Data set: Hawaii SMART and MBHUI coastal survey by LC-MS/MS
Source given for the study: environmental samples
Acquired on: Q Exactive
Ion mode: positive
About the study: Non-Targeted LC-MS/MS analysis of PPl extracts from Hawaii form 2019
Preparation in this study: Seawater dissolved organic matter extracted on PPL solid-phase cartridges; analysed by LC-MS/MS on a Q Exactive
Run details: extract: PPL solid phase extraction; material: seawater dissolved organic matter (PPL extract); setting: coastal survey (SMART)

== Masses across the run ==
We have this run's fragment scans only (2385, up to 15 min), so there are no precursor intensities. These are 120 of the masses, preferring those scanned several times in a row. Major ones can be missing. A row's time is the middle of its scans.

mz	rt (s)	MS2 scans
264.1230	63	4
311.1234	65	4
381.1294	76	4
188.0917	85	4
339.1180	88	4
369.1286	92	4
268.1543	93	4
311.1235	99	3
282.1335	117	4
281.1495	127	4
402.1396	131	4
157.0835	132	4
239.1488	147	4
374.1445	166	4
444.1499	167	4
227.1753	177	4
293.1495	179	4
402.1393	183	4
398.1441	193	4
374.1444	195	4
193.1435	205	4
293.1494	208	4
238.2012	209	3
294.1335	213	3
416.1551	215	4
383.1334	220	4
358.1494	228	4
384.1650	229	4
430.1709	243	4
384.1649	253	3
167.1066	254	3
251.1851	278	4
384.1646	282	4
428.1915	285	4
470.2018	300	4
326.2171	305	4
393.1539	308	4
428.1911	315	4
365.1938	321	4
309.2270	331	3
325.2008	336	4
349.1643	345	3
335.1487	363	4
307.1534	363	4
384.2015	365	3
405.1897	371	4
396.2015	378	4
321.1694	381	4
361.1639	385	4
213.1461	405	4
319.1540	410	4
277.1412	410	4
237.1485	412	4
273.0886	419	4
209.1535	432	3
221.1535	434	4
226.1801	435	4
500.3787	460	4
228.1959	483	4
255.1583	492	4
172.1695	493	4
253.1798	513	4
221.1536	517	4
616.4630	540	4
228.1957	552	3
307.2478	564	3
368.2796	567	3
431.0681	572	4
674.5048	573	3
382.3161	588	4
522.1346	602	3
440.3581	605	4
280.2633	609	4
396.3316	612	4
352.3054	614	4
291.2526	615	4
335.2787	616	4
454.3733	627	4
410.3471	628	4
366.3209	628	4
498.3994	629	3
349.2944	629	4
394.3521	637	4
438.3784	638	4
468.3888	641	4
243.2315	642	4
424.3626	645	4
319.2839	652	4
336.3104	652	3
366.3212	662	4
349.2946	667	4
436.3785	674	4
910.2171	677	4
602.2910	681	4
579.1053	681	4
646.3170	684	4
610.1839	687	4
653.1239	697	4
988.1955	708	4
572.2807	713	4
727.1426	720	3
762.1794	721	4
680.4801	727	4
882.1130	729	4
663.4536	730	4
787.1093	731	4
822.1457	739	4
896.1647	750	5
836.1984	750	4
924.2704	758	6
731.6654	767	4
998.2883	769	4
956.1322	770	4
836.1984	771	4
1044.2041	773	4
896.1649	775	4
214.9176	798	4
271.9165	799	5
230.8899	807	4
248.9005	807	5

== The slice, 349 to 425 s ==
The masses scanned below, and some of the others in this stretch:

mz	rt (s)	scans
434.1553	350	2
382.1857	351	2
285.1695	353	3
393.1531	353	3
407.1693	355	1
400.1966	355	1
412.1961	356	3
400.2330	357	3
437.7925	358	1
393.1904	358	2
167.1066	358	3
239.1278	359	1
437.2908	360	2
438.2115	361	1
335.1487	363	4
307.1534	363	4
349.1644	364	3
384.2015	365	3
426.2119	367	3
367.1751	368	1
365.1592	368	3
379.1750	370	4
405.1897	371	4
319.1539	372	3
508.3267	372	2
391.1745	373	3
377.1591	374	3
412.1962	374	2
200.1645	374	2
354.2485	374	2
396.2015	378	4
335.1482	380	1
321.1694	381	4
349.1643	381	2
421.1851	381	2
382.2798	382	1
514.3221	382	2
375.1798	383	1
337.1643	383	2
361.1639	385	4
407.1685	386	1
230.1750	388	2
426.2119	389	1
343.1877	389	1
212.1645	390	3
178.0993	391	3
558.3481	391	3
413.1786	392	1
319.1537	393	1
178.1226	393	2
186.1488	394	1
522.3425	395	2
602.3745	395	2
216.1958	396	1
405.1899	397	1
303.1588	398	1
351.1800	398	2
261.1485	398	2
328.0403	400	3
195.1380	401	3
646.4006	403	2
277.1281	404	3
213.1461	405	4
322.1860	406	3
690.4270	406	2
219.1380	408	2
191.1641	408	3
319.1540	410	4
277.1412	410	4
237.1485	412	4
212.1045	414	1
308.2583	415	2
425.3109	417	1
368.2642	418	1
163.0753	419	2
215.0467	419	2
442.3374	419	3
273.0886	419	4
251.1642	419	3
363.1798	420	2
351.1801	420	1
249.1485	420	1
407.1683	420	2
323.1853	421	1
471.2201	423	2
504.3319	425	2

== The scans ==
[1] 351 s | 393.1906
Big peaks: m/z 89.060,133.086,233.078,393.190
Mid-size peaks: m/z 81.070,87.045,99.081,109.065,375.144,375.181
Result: Likely formula C21H28O7 ([M+H]+, ion C21H29O7+).
Peaks:
  81.070 = C6H9+
  87.045 = C4H7O2+
  89.060 = C4H9O2+
  99.081 = C6H11O+
  109.065 = C7H9O+
  133.086 = C6H13O3+
  375.181 = C21H27O6+ loss of H2O
  393.190 = C21H29O7+ (precursor)

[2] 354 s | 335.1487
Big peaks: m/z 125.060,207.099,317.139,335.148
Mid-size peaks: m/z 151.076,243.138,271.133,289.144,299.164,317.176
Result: Neutral losses: H2O to 317.139, CH2O2 to 289.144, CH2O2 + H2O to 271.133. Fragments with one fitting formula: 125.060 C7H9O2+. Formula: undetermined. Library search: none.

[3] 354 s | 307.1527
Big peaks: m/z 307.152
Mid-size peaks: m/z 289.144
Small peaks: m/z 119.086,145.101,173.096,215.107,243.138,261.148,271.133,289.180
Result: Neutral losses: H2O to 289.144, 2 H2O to 271.133, CH2O2 to 261.148, CH2O2 + H2O to 243.138. Fragments with one fitting formula: 145.101 C11H13+, 119.086 C9H11+. Formula: undetermined. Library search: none.

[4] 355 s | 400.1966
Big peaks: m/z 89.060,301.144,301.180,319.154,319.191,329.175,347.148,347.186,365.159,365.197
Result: Likely formula C19H26O8 ([M+NH4]+, ion C19H30NO8+).

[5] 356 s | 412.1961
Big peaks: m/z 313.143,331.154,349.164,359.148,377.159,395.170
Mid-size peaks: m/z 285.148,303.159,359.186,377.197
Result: Likely formula C20H26O8 ([M+NH4]+, ion C20H30NO8+).
Peaks:
  303.159 = C18H23O4+ loss of C2H7NO4
  331.154 = C19H23O5+
  349.164 = C19H25O6+ loss of CH5NO2
  395.170 = C20H27O8+ loss of NH3

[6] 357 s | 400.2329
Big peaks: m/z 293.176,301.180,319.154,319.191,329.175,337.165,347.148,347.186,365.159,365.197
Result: Likely formula C20H30O7 ([M+NH4]+, ion C20H34NO7+).
Peaks:
  293.176 = C17H25O4+ loss of C3H9NO3
  301.180 = C19H25O3+
  319.154 = C18H23O5+
  319.191 = C19H27O4+
  329.175 = C20H25O4+
  337.165 = C18H25O6+
  347.186 = C20H27O5+ loss of 2 H2O + NH3
  365.197 = C20H29O6+ loss of H2O + NH3

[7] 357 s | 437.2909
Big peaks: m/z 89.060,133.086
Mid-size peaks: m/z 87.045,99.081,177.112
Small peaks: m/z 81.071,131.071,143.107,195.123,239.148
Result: Fragments with one fitting formula: 143.107 C8H15O2+, 133.086 C6H13O3+, 99.081 C6H11O+, 89.060 C4H9O2+, 87.045 C4H7O2+, 81.071 C6H9+. Possible markers: 133.086 (polyethylene glycol unit), 89.060 (polyethylene glycol unit). Ranked ion formulas (unconfirmed): C25H41O6+ 0.17. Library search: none.

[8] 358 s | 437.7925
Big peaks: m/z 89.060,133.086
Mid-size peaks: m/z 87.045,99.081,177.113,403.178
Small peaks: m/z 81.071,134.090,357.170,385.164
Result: Fragments with one fitting formula: 133.086 C6H13O3+, 99.081 C6H11O+, 89.060 C4H9O2+, 87.045 C4H7O2+, 81.071 C6H9+. Possible markers: 133.086 (polyethylene glycol unit), 89.060 (polyethylene glycol unit). Formula: undetermined. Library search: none.

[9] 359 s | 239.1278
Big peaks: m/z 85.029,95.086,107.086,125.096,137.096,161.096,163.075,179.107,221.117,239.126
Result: Neutral losses: H2O to 221.117, C2H4O2 to 179.107, C5H8O4 to 107.086. Ranked ion formulas (unconfirmed): C13H19O4+ 0.96. The first would be C13H18O4 as [M+H]+. Assuming C13H19O4+: assigned product ions: 221.117 C13H17O3+, 179.107 C11H15O2+, 163.075 C10H11O2+, 161.096 C11H13O+, 137.096 C9H13O+, 125.096 C8H13O+, 107.086 C8H11+, 95.086 C7H11+, 85.029 C4H5O2+. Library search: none. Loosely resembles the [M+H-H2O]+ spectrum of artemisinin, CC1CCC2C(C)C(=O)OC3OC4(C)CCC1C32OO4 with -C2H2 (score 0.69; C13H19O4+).

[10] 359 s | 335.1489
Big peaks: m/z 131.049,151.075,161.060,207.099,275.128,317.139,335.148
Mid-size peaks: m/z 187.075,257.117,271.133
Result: Neutral losses: H2O to 317.139, C2H4O2 to 275.128, CH2O2 + H2O to 271.133. Formula: undetermined. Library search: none.

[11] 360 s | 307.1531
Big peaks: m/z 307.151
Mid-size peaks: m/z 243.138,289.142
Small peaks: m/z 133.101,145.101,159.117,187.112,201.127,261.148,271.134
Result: Neutral losses: CH2O2 to 261.148, CH2O2 + H2O to 243.138, C6H10O5 to 145.101. Fragments with one fitting formula: 145.101 C11H13+, 133.101 C10H13+. Formula: undetermined. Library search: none.

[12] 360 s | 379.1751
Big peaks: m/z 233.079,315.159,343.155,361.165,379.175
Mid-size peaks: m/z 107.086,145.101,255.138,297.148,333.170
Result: Likely formula C20H26O7 ([M+H]+, ion C20H27O7+).
Peaks:
  107.086 = C8H11+
  145.101 = C11H13+
  255.138 = C17H19O2+ loss of C3H8O5
  315.159 = C19H23O4+ loss of CH2O2 + H2O
  333.170 = C19H25O5+ loss of CH2O2
  343.155 = C20H23O5+ loss of 2 H2O
  361.165 = C20H25O6+ loss of H2O
  379.175 = C20H27O7+ (precursor)

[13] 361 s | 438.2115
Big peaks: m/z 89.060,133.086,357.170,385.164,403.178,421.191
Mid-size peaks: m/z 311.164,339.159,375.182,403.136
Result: Likely formula C22H28O8 ([M+NH4]+, ion C22H32NO8+).
Peaks:
  89.060 = C4H9O2+
  133.086 = C6H13O3+
  311.164 = C20H23O3+
  357.170 = C21H25O5+
  375.182 = C21H27O6+ loss of CH5NO2

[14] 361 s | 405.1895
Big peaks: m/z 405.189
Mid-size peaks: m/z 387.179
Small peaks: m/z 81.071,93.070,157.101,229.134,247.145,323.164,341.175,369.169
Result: Neutral losses: 2 H2O to 369.169, CH2O2 + H2O to 341.175. Fragments with one fitting formula: 157.101 C12H13+, 93.070 C7H9+. Formula: undetermined. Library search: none.

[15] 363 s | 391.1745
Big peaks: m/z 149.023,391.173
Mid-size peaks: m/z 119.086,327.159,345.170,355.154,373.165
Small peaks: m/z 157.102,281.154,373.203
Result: Neutral losses: H2O to 373.165, 2 H2O to 355.154, CH2O2 to 345.170, CH2O2 + H2O to 327.159. Fragments with one fitting formula: 157.102 C12H13+, 119.086 C9H11+. Formula: undetermined. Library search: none.

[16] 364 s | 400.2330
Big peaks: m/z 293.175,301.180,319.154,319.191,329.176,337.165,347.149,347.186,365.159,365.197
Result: Likely formula C20H30O7 ([M+NH4]+, ion C20H34NO7+).
Peaks:
  301.180 = C19H25O3+
  319.154 = C18H23O5+
  319.191 = C19H27O4+
  329.176 = C20H25O4+
  337.165 = C18H25O6+
  347.186 = C20H27O5+ loss of 2 H2O + NH3
  365.197 = C20H29O6+ loss of H2O + NH3

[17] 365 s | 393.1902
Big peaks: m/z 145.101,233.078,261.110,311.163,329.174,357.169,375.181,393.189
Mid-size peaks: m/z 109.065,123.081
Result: Ion formula probably C21H29O7+.

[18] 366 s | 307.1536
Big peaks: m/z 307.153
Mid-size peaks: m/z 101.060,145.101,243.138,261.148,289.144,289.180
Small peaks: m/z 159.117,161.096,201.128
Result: Neutral losses: H2O to 289.144, CH2O2 to 261.148, CH2O2 + H2O to 243.138, C6H10O5 to 145.101. Fragments with one fitting formula: 159.117 C12H15+, 145.101 C11H13+, 101.060 C5H9O2+. Formula: undetermined. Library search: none.

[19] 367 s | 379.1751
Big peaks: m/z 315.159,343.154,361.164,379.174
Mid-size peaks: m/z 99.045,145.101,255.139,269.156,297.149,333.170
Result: Likely formula C20H26O7 ([M+H]+, ion C20H27O7+).
Peaks:
  99.045 = C5H7O2+
  145.101 = C11H13+
  255.139 = C17H19O2+ loss of C3H8O5
  297.149 = C19H21O3+
  315.159 = C19H23O4+ loss of CH2O2 + H2O
  333.170 = C19H25O5+ loss of CH2O2
  343.154 = C20H23O5+ loss of 2 H2O
  379.174 = C20H27O7+ (precursor)

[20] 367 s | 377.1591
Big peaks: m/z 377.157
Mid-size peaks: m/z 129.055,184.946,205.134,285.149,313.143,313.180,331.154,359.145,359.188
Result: Neutral losses: CH2O2 to 331.154, CH2O2 + H2O to 313.143. Fragments with one fitting formula: 129.055 C6H9O3+. Formula: undetermined. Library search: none.

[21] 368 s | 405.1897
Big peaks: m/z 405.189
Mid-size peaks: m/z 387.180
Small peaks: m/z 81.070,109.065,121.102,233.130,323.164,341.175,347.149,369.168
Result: Neutral losses: H2O to 387.180, CH2O2 + H2O to 341.175. Fragments with one fitting formula: 121.102 C9H13+, 109.065 C7H9O+, 81.070 C6H9+. Formula: undetermined. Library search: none.

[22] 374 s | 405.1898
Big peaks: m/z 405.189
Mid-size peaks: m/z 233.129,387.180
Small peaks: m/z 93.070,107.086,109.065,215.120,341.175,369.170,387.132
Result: Neutral losses: H2O to 387.180, 2 H2O to 369.170, CH2O2 + H2O to 341.175. Fragments with one fitting formula: 109.065 C7H9O+, 107.086 C8H11+, 93.070 C7H9+. Ranked ion formulas (unconfirmed): C17H30ClN4O5+ 0.09. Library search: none.

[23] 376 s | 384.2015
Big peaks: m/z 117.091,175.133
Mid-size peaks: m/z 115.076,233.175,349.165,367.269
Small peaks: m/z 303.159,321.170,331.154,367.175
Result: Likely formula C19H26O7 ([M+NH4]+, ion C19H30NO7+).
Peaks:
  115.076 = C6H11O2+
  117.091 = C6H13O2+
  175.133 = C9H19O3+
  233.175 = C12H25O4+ loss of C7H5NO3
  303.159 = C18H23O4+
  321.170 = C18H25O5+ loss of CH5NO2
  349.165 = C19H25O6+ loss of H2O + NH3
  367.175 = C19H27O7+ loss of NH3

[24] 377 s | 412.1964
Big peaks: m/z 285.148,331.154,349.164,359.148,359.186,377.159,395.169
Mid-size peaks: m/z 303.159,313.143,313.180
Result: Likely formula C20H26O8 ([M+NH4]+, ion C20H30NO8+).

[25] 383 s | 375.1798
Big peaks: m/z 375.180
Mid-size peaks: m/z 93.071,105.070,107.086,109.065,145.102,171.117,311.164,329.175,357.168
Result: Likely formula C21H26O6 ([M+H]+, ion C21H27O6+).
Peaks:
  93.071 = C7H9+
  105.070 = C8H9+
  107.086 = C8H11+
  109.065 = C7H9O+
  145.102 = C11H13+
  171.117 = C13H15+
  311.164 = C20H23O3+ loss of CH2O2 + H2O
  329.175 = C20H25O4+ loss of CH2O2
  375.180 = C21H27O6+ (precursor)

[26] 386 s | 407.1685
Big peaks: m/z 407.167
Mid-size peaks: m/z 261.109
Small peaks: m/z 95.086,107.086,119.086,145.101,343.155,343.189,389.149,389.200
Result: Fragments with one fitting formula: 145.101 C11H13+, 119.086 C9H11+, 107.086 C8H11+, 95.086 C7H11+. Formula: undetermined. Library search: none.

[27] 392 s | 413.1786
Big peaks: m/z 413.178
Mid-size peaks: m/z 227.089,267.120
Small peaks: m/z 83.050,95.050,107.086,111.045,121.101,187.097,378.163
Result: Likely formula C18H30O9 ([M+Na]+, ion C18H30NaO9+).
Peaks:
  83.050 = C5H7O+
  95.050 = C6H7O+
  107.086 = C8H11+
  111.045 = C6H7O2+
  121.101 = C9H13+
  187.097 = C9H15O4+
  413.178 = C18H30NaO9+ (precursor)

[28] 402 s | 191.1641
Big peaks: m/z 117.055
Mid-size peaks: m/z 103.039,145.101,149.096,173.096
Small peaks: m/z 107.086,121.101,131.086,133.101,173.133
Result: Ion formula probably C10H23O3+. The call may need more than this one scan. Much of the strong signal is not assigned to this ion.

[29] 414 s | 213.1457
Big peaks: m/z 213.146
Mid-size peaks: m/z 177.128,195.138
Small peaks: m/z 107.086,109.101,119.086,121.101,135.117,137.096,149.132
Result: Fragments with one fitting formula: 137.096 C9H13O+. Formula: undetermined. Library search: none.

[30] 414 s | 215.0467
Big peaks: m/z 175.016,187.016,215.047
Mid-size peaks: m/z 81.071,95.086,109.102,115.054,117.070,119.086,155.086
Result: Likely formula C9H11O4P ([M+H]+, ion C9H12O4P+).
Peaks:
  81.071 = C6H9+ loss of C3H3O4P
  95.086 = C7H11+ loss of C2HO4P
  115.054 = C9H7+
  117.070 = C9H9+ loss of H3PO4
  119.086 = C9H11+ loss of HO4P
  175.016 = C6H8O4P+ loss of C3H4
  187.016 = C7H8O4P+ loss of C2H4
  215.047 = C9H12O4P+ (precursor)

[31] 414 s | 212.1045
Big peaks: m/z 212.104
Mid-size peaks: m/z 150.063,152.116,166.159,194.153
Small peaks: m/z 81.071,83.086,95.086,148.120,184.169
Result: Fragments with one fitting formula: 95.086 C7H11+, 83.086 C6H11+, 81.071 C6H9+. Formula: undetermined. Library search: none.

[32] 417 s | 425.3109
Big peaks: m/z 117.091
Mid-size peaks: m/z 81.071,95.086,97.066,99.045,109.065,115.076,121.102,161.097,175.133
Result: Likely PPG (7), CC(O)COC(C)COC(C)COC(C)COC(C)COC(C)COC(C)CO or a close isomer (C21H44O8, [M+H]+).
Peaks:
  81.071 = C6H9+
  95.086 = C7H11+
  97.066 = C6H9O+
  99.045 = C5H7O2+
  109.065 = C7H9O+
  115.076 = C6H11O2+
  117.091 = C6H13O2+
  121.102 = C9H13+
  161.097 = C11H13O+
  175.133 = C9H19O3+
Ranked candidates for C21H44O8 [M+H]+:
  PPG (7), CC(O)COC(C)COC(C)COC(C)COC(C)COC(C)COC(C)CO (0.29)
  CC(O)COCC(C)OCC(C)OCC(C)OCC(C)OCC(C)OCC(C)O (0.05)
  OCCCOCCCOCCCOCCCOCCCOCCCOCCCO (0.04)
  other (0.62)

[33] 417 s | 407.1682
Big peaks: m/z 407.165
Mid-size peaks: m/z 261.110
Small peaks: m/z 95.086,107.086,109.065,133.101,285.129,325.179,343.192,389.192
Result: Fragments with one fitting formula: 133.101 C10H13+, 109.065 C7H9O+, 107.086 C8H11+, 95.086 C7H11+. Formula: undetermined. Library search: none.

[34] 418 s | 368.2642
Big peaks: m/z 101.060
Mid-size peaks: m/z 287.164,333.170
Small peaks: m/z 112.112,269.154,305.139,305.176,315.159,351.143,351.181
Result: Likely formula C17H34O7 ([M+NH4]+, ion C17H38NO7+).
Peaks:
  101.060 = C5H9O2+

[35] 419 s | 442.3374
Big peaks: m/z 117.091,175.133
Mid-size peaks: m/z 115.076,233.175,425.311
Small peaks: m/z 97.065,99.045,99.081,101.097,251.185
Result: Elutes with scan 32, and together they fit one molecule, C21H44O8, as [M+H]+ there and [M+NH4]+ here. Likely PPG (7), CC(O)COC(C)COC(C)COC(C)COC(C)COC(C)COC(C)CO (C21H44O8, [M+NH4]+).
Peaks:
  99.045 = C5H7O2+
  99.081 = C6H11O+
  101.097 = C6H13O+
  115.076 = C6H11O2+
  117.091 = C6H13O2+
  175.133 = C9H19O3+
  233.175 = C12H25O4+
  251.185 = C12H27O5+ loss of C9H21NO3
Ranked candidates for C21H44O8 [M+NH4]+:
  PPG (7), CC(O)COC(C)COC(C)COC(C)COC(C)COC(C)COC(C)CO (0.76)
  CC(O)COCC(C)OCC(C)OCC(C)OCC(C)OCC(C)OCC(C)O (0.04)
  other (0.20)

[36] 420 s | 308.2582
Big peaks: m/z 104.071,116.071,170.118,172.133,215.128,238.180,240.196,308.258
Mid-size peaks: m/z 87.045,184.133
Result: The ion is C19H34NO2+. A better scan would help confirm this.
Peaks:
  87.045 = C4H7O2+
  104.071 = C4H10NO2+
  116.071 = C5H10NO2+ loss of C14H24
  170.118 = C9H16NO2+ loss of C10H18
  172.133 = C9H18NO2+ loss of C10H16
  184.133 = C10H18NO2+ loss of C9H16
  238.180 = C14H24NO2+ loss of C5H10
  240.196 = C14H26NO2+ loss of C5H8
  308.258 = C19H34NO2+ (precursor)

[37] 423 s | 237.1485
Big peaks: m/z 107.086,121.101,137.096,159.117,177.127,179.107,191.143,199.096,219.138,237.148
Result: Likely formula C14H20O3 ([M+H]+, ion C14H21O3+).
Peaks:
  107.086 = C8H11+ loss of C6H10O3
  121.101 = C9H13+ loss of C5H8O3
  137.096 = C9H13O+ loss of C5H8O2
  159.117 = C12H15+ loss of C2H6O3
  177.127 = C12H17O+ loss of C2H4O2
  179.107 = C11H15O2+ loss of C3H6O
  191.143 = C13H19O+ loss of CH2O2
  219.138 = C14H19O2+ loss of H2O
  237.148 = C14H21O3+ (precursor)
Ranked candidates for C14H20O3 [M+H]+:
  CC(=O)C=C(C)C12OOC(C=C1C)CC2(C)C (0.39)
  CC(=O)C=C(C)C12OC1(C)C1OC1CC2(C)C (0.07)
  CC(=O)C=CC12OC1(C)C1(CCC2(C)C)CO1 (0.05)
  other (0.49)

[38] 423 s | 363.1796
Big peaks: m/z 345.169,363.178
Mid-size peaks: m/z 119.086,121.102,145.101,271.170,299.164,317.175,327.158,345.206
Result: Neutral losses: H2O to 345.169, CH2O2 to 317.175, CH2O2 + H2O to 299.164. Fragments with one fitting formula: 145.101 C11H13+, 121.102 C9H13+, 119.086 C9H11+. Formula: undetermined. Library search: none.

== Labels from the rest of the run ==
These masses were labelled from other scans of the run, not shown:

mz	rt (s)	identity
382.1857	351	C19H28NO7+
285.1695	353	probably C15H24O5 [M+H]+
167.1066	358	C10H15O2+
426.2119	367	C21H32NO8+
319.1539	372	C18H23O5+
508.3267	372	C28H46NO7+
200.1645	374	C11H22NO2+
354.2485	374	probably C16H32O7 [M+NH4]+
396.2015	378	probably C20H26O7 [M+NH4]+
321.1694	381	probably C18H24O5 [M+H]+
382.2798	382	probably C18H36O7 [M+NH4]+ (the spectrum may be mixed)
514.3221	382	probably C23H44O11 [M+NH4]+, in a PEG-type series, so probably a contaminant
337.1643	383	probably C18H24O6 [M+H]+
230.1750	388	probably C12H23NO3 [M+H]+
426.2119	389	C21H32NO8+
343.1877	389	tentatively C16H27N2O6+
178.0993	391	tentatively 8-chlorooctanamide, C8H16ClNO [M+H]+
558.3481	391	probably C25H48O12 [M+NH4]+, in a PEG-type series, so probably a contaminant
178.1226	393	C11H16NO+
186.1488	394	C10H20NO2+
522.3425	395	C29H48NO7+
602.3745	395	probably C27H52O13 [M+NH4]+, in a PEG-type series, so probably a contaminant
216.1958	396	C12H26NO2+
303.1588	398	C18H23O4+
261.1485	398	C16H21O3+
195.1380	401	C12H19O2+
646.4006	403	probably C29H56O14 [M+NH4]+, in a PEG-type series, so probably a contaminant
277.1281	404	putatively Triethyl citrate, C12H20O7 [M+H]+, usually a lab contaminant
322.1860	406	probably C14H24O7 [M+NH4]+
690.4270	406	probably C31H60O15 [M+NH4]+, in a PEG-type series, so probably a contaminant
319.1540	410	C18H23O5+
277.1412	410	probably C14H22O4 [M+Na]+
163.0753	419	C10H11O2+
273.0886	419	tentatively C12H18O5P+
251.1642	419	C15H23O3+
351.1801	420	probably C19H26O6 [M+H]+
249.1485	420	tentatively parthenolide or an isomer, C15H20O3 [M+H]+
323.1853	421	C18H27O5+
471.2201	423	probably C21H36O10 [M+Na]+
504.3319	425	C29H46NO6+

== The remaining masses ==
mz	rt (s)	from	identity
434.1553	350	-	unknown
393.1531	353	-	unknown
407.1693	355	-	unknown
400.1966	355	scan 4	probably C19H26O8 [M+NH4]+
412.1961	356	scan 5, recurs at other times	probably C20H26O8 [M+NH4]+ (perhaps background, or a peak's tail)
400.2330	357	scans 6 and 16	probably C20H30O7 [M+NH4]+
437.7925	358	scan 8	unknown
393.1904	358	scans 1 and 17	probably C21H28O7 [M+H]+
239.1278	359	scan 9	unknown
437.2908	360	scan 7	unknown
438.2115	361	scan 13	probably C22H28O8 [M+NH4]+
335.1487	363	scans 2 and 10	unknown
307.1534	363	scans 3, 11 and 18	unknown
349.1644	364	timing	probably [M+H-H2O]+ of the molecule that gives 384.2015 (C19H26O7)
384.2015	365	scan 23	probably C19H26O7 [M+NH4]+
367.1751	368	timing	probably [M+H]+ of the molecule that gives 384.2015 (C19H26O7)
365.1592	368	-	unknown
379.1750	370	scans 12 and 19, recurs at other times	probably C20H26O7 [M+H]+ (perhaps background, or a peak's tail)
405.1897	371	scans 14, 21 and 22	unknown
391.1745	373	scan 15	unknown
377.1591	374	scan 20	unknown
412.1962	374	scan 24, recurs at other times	probably C20H26O8 [M+NH4]+ (perhaps background, or a peak's tail)
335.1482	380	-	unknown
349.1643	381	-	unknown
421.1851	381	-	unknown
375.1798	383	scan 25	probably C21H26O6 [M+H]+
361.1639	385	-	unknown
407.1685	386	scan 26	unknown
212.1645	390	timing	probably [M+H-H2O]+ of the molecule that gives 230.1750 (C12H23NO3)
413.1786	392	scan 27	probably C18H30O9 [M+Na]+
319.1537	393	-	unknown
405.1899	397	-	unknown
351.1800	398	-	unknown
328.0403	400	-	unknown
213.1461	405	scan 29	unknown
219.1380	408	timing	probably [M+H-H2O]+ of the molecule that gives 237.1485 (C14H20O3)
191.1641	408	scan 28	tentatively C10H23O3+ (the spectrum may be mixed)
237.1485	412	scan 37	probably C14H20O3 [M+H]+
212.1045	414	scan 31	unknown
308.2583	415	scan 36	probably C19H34NO2+
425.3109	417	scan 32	likely PPG (7) or an isomer, C21H44O8 [M+H]+, usually a lab contaminant
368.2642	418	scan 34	probably C17H34O7 [M+NH4]+
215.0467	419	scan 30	probably C9H11O4P [M+H]+
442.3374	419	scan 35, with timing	probably [M+NH4]+ of the molecule that gives 425.3109 (likely PPG (7) or an isomer), usually a lab contaminant
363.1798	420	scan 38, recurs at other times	unknown (perhaps background, or a peak's tail)
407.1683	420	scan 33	unknown

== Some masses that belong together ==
- At 365 s, 3 masses probably come from one molecule, C19H26O7: 384.2015 [M+NH4]+, 367.1751 [M+H]+ and 349.1644 [M+H-H2O]+.
- At 388 s, 2 masses probably come from one molecule, C12H23NO3: 230.1750 [M+H]+ and 212.1645 [M+H-H2O]+.
- At 412 s, 2 masses probably come from one molecule, C14H20O3: 237.1485 [M+H]+ and 219.1380 [M+H-H2O]+.
- At 417 s, 2 masses probably come from one molecule, likely PPG (7) or an isomer (C21H44O8), usually a lab contaminant: 425.3109 [M+H]+ and 442.3374 [M+NH4]+.